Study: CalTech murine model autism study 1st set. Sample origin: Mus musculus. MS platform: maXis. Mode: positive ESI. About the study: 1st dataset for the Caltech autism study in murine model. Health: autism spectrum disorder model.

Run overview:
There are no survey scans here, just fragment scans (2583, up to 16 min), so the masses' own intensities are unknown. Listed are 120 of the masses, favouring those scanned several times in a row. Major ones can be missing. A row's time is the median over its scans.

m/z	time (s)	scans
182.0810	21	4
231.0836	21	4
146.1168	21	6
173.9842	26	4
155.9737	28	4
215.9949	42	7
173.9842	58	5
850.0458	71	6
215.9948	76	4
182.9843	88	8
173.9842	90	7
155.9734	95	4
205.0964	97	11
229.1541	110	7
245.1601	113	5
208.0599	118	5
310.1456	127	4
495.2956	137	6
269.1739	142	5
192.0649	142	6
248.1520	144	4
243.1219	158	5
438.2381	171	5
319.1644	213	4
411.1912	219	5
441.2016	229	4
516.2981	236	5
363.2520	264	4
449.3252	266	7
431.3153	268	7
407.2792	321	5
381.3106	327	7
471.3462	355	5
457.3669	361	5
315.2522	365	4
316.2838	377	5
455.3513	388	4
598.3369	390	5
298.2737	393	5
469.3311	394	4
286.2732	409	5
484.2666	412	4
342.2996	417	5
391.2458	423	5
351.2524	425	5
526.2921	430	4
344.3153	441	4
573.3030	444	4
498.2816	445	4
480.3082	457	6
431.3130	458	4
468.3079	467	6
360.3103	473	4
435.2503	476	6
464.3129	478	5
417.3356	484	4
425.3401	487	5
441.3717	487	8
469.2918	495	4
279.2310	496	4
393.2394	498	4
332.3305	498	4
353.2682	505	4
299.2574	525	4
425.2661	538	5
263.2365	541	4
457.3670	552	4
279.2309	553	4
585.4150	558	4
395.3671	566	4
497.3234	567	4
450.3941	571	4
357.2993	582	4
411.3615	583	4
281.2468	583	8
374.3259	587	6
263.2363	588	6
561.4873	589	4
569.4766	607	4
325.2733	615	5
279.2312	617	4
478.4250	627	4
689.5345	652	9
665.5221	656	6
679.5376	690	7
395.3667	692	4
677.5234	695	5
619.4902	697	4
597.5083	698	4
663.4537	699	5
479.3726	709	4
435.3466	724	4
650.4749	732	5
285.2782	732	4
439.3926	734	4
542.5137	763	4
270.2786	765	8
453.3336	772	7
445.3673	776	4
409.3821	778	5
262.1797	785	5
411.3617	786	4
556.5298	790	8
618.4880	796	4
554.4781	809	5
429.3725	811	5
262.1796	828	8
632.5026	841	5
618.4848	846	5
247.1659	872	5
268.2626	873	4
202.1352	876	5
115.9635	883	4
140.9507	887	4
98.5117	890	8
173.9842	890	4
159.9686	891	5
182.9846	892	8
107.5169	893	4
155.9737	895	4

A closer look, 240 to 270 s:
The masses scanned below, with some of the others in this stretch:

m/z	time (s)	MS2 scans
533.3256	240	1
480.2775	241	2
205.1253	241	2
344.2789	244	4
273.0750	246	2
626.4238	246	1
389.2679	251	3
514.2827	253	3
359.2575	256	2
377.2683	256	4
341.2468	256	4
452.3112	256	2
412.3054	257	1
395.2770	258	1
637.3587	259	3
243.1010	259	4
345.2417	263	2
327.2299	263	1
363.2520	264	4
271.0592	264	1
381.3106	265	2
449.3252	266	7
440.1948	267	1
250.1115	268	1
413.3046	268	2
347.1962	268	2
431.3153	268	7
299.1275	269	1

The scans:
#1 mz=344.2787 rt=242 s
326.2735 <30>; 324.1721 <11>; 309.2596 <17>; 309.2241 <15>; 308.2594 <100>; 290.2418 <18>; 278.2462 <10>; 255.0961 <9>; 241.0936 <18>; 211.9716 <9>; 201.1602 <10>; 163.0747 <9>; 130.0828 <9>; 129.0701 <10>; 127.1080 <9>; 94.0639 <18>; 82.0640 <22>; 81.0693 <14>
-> Tentative composition C19H38NO4+.

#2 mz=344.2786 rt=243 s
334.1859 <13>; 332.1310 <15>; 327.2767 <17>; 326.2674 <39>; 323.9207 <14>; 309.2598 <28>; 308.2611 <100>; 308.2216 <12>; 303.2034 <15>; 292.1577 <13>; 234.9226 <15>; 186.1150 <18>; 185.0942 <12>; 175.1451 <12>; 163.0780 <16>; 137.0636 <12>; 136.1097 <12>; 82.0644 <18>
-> The ion is C19H38NO4+. Much of the strong signal is not assigned to this ion.

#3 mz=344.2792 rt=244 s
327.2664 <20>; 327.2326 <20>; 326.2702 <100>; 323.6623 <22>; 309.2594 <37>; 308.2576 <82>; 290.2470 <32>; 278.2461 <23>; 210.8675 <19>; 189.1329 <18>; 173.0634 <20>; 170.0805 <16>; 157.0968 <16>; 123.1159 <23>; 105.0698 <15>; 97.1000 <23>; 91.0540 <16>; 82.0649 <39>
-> Tentative composition C19H38NO4+.

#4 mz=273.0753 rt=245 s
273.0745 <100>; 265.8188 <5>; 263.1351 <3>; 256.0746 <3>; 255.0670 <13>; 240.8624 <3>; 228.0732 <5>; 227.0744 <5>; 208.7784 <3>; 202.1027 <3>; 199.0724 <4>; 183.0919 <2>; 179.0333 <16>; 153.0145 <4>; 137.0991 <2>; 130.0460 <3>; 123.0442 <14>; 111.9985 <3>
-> The ion is C15H13O5+.

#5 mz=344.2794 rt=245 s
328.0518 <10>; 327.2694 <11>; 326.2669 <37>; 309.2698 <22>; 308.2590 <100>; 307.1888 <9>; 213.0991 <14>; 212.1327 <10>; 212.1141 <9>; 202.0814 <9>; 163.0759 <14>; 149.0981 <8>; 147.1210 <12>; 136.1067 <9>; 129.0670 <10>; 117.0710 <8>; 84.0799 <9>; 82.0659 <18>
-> Tentative composition C19H38NO4+.

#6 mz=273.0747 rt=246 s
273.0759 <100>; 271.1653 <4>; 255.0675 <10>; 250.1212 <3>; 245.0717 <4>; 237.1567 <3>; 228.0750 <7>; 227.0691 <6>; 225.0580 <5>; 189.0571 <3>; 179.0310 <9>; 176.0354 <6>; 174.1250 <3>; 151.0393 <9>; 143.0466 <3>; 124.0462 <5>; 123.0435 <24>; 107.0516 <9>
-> Tentative composition C15H13O5+.

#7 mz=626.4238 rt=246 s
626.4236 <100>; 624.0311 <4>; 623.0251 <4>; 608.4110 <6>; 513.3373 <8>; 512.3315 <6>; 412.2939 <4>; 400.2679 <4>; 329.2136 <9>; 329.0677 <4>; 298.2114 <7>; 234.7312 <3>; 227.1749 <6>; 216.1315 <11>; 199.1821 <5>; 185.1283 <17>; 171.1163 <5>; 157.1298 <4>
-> Mass differences fit H2O to 608.4110. By mass alone: 171.1163 C13H15+.

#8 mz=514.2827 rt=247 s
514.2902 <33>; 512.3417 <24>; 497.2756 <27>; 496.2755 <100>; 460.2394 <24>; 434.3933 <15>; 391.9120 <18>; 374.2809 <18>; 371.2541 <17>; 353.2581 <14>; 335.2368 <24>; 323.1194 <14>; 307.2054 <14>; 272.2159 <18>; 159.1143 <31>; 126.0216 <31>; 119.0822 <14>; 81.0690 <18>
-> Tentative composition C26H44NO7S+.

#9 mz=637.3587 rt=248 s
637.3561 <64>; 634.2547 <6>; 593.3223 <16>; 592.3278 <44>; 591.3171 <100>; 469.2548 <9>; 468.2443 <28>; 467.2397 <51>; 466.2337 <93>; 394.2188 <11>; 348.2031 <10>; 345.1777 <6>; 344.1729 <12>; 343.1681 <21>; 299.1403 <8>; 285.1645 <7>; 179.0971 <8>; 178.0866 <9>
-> Tentative composition C35H49N4O7+.

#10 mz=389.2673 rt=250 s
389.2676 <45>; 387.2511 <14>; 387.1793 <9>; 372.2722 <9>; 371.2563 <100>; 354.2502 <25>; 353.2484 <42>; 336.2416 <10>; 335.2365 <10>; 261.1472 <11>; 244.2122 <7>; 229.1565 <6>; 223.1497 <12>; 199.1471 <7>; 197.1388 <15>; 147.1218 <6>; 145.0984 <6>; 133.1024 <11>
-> C24H37O4+; most likely C24H36O4 as [M+H]+. No structure assigned.

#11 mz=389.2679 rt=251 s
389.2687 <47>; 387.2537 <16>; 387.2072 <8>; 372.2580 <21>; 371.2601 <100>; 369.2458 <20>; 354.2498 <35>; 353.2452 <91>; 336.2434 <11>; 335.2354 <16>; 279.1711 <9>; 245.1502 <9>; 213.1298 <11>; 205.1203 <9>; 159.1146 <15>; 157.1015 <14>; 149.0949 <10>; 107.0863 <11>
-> The ion is C24H37O4+. This scan alone may not settle the call.

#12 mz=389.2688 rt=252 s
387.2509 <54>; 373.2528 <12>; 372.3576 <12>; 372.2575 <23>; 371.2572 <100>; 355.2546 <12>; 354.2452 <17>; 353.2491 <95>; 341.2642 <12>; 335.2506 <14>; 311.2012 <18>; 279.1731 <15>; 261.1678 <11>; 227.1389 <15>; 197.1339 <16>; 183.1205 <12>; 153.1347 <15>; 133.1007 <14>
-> Mass differences fit H2O to 371.2572, CH4S to 341.2642. By mass alone: 133.1007 C10H13+.

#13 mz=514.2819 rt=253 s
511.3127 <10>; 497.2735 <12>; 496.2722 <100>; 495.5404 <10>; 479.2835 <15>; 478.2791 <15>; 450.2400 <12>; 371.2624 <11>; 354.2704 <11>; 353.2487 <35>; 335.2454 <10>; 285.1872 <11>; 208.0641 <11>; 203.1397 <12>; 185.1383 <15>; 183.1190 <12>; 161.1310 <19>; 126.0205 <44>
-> The ion is C26H44NO7S+. Confidence 0.95. Likely class: Steroids and steroid derivatives.
Annotated peaks: 126.0205 C2H8NO3S+ | 161.1310 C12H17+ | 183.1190 C11H19S+ | 285.1872 C16H29O2S+ | 353.2487 C21H37O2S+ (loss of C5H7NO5) | 371.2624 C24H37NS+• | 450.2400 C25H38O5S+• | 478.2791 C26H40NO7+ | 496.2722 C26H42NO6S+ (loss of H2O)

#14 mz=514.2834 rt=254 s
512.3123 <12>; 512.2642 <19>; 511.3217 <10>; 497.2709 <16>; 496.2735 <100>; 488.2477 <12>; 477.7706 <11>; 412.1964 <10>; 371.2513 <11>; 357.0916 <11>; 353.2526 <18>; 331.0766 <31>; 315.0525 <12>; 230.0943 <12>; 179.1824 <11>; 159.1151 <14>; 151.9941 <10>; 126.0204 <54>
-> Tentative composition C26H44NO7S+. This scan alone may not settle the call.

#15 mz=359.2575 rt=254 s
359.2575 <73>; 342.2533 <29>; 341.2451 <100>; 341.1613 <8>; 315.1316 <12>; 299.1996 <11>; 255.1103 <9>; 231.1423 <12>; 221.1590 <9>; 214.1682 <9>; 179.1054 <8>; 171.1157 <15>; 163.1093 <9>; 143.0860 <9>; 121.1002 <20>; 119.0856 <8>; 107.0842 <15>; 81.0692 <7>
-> The ion is C23H35O3+. Confidence 1.00.
Annotated peaks: 81.0692 C6H9+ | 107.0842 C8H11+ | 119.0856 C9H11+ | 121.1002 C9H13+ | 171.1157 C13H15+ (loss of C10H20O3) | 179.1054 C11H15O2+ (loss of C12H20O) | 299.1996 C20H27O2+ (loss of C3H8O) | 341.2451 C23H33O2+ (loss of H2O) | 342.2533 C23H34O2+• | 359.2575 C23H35O3+ precursor

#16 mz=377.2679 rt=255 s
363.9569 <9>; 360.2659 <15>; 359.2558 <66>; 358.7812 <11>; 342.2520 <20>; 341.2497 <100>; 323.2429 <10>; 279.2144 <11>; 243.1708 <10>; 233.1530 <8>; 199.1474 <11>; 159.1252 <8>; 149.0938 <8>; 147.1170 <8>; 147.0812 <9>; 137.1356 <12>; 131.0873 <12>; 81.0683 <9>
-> C23H37O4+; most likely C23H36O4 as [M+H]+. No structure assigned.

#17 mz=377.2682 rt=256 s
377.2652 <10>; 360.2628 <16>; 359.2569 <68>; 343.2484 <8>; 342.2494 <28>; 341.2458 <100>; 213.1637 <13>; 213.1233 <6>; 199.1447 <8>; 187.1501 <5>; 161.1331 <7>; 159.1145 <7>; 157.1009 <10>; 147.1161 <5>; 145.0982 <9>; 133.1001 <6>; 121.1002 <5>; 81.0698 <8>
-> C23H37O4+; most likely C23H36O4 as [M+H]+. No structure assigned. Confidence 0.77. Likely class: Steroids and steroid derivatives.
Annotated peaks: 81.0698 C6H9+ | 121.1002 C9H13+ | 133.1001 C10H13+ | 147.1161 C11H15+ | 157.1009 C12H13+ | 213.1637 C16H21+ (loss of C7H16O4) | 341.2458 C23H33O2+ (loss of 2 H2O) | 359.2569 C23H35O3+ (loss of H2O) | 377.2652 C23H37O4+ precursor

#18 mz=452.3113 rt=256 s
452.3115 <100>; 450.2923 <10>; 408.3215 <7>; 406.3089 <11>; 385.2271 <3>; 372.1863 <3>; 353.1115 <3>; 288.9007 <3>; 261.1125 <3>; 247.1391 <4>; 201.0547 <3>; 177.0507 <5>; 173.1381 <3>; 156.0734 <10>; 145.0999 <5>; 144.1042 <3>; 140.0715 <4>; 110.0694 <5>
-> Tentative composition C24H42N3O5+. The call may need more than this one scan.

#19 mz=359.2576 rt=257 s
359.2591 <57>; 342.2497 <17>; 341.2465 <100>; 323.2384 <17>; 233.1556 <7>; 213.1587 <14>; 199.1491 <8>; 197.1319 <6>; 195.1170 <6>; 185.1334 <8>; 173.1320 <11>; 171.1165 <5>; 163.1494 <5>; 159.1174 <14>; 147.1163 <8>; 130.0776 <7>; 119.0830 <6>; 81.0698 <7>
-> Elutes with scan 16, and the two masses fit one molecule, C23H36O4, as [M+H]+ there and [M+H-H2O]+ here. Without that clue: Ranked ion formulas (unconfirmed): C23H35O3+ 0.91. Under C23H35O3+: assigned ions: 341.2465 C23H33O2+, 197.1319 C15H17+, 173.1320 C13H17+, 171.1165 C13H15+, 147.1163 C11H15+, 81.0698 C6H9+. Mass differences fit H2O to 341.2465.

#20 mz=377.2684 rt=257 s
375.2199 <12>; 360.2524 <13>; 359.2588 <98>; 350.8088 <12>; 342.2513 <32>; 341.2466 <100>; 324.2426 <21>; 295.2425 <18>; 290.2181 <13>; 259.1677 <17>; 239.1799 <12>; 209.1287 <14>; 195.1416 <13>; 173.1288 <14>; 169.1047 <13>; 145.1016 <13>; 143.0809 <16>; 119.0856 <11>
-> The ion is C23H37O4+.

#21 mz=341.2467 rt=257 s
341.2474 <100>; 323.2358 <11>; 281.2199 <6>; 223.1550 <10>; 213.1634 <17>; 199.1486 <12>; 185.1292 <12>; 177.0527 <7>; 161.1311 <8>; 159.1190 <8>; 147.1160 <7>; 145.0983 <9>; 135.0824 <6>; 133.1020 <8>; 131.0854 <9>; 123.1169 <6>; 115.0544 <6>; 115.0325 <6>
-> The ion is C23H33O2+.

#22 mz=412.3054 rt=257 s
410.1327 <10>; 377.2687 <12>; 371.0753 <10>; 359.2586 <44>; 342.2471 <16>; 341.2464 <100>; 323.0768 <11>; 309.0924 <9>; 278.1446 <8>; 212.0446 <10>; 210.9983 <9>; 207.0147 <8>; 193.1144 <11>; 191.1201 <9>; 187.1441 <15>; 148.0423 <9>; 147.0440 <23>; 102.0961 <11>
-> The ion is C23H42NO5+.

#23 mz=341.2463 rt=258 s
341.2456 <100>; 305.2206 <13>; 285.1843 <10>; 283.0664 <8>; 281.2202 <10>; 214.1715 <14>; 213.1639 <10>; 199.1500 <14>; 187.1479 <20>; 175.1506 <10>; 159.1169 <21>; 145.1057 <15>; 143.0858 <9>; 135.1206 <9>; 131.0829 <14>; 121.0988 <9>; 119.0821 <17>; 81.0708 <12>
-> Tentative composition C23H33O2+.

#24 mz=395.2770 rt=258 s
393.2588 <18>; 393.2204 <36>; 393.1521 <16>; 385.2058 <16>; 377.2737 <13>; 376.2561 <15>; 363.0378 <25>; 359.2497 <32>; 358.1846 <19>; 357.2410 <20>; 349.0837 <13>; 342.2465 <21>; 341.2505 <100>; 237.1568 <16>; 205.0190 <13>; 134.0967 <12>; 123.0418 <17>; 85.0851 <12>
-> Tentative composition C23H39O5+. This scan alone may not settle the call. Much of the strong signal is not assigned to this ion.

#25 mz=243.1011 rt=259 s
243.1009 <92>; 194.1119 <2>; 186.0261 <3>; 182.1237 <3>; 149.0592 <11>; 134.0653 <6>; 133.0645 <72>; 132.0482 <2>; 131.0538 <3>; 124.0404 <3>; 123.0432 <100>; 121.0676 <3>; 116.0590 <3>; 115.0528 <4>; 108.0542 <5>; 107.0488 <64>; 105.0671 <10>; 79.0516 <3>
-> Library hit: Equol; C15H14O3; [M+H]+; c12ccc(O)cc1OCC(c1ccc(O)cc1)C2. Regioisomers cannot be ruled out by MS2. (Phenylpropanoids and polyketides / Isoflavonoids).
Annotated peaks: 107.0488 C7H7O+ hydroxybenzyl | 123.0432 C7H7O2+ (loss of C8H8O) | 133.0645 C9H9O+ (loss of C6H6O2) | 149.0592 C9H9O2+ (loss of C6H6O) | 243.1009 C15H15O3+ precursor

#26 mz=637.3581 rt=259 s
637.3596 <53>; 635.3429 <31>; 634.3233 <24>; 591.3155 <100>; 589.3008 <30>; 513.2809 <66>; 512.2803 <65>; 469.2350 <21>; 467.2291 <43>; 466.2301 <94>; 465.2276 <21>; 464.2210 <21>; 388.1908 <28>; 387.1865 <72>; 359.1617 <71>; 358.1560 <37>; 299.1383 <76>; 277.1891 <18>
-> Mass differences fit C2H6O to 591.3155.

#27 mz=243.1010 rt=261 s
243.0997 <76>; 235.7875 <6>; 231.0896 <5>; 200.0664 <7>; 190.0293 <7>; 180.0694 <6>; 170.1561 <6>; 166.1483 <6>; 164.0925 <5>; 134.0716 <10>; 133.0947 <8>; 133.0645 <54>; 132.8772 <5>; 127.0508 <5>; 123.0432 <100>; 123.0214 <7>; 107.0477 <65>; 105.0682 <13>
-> By mass alone: 164.0925 C7H10N5+, 123.0432 C7H7O2+.

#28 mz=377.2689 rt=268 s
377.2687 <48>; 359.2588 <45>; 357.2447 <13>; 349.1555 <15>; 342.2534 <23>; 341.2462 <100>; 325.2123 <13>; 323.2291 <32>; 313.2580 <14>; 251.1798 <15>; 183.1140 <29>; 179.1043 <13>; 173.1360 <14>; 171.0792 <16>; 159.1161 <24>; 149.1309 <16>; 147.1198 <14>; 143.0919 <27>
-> The ion is C23H37O4+. This scan alone may not settle the call.

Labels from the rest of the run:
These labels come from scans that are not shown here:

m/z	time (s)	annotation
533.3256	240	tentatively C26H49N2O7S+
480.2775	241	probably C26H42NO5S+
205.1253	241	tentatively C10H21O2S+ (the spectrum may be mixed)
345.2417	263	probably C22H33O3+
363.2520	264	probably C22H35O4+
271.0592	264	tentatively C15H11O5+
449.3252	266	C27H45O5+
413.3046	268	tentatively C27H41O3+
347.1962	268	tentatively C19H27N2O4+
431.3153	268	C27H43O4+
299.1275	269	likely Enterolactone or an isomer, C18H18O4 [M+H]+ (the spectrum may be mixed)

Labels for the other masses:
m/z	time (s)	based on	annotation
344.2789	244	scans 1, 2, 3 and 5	tentatively C19H38NO4+
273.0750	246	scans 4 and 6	probably C15H13O5+
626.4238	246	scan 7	unlabelled
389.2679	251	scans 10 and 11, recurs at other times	probably C24H36O4 [M+H]+ (perhaps background, or a peak's tail)
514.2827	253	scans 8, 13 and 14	tentatively C26H44NO7S+
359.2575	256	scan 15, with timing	probably [M+H-H2O]+ of the molecule that gives 377.2683 (C23H36O4)
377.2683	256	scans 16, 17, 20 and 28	probably C23H36O4 [M+H]+
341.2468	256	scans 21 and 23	probably C23H33O2+
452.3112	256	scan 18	tentatively C24H42N3O5+
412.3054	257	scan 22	probably C23H42NO5+
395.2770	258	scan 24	tentatively C23H39O5+ (the spectrum may be mixed)
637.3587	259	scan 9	tentatively C35H49N4O7+
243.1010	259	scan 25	putatively Equol, C15H14O3 [M+H]+
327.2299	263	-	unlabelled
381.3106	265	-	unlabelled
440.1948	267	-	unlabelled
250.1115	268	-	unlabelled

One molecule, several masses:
- At 256 s, 2 masses probably come from one molecule, C23H36O4: 377.2683 [M+H]+ and 359.2575 [M+H-H2O]+.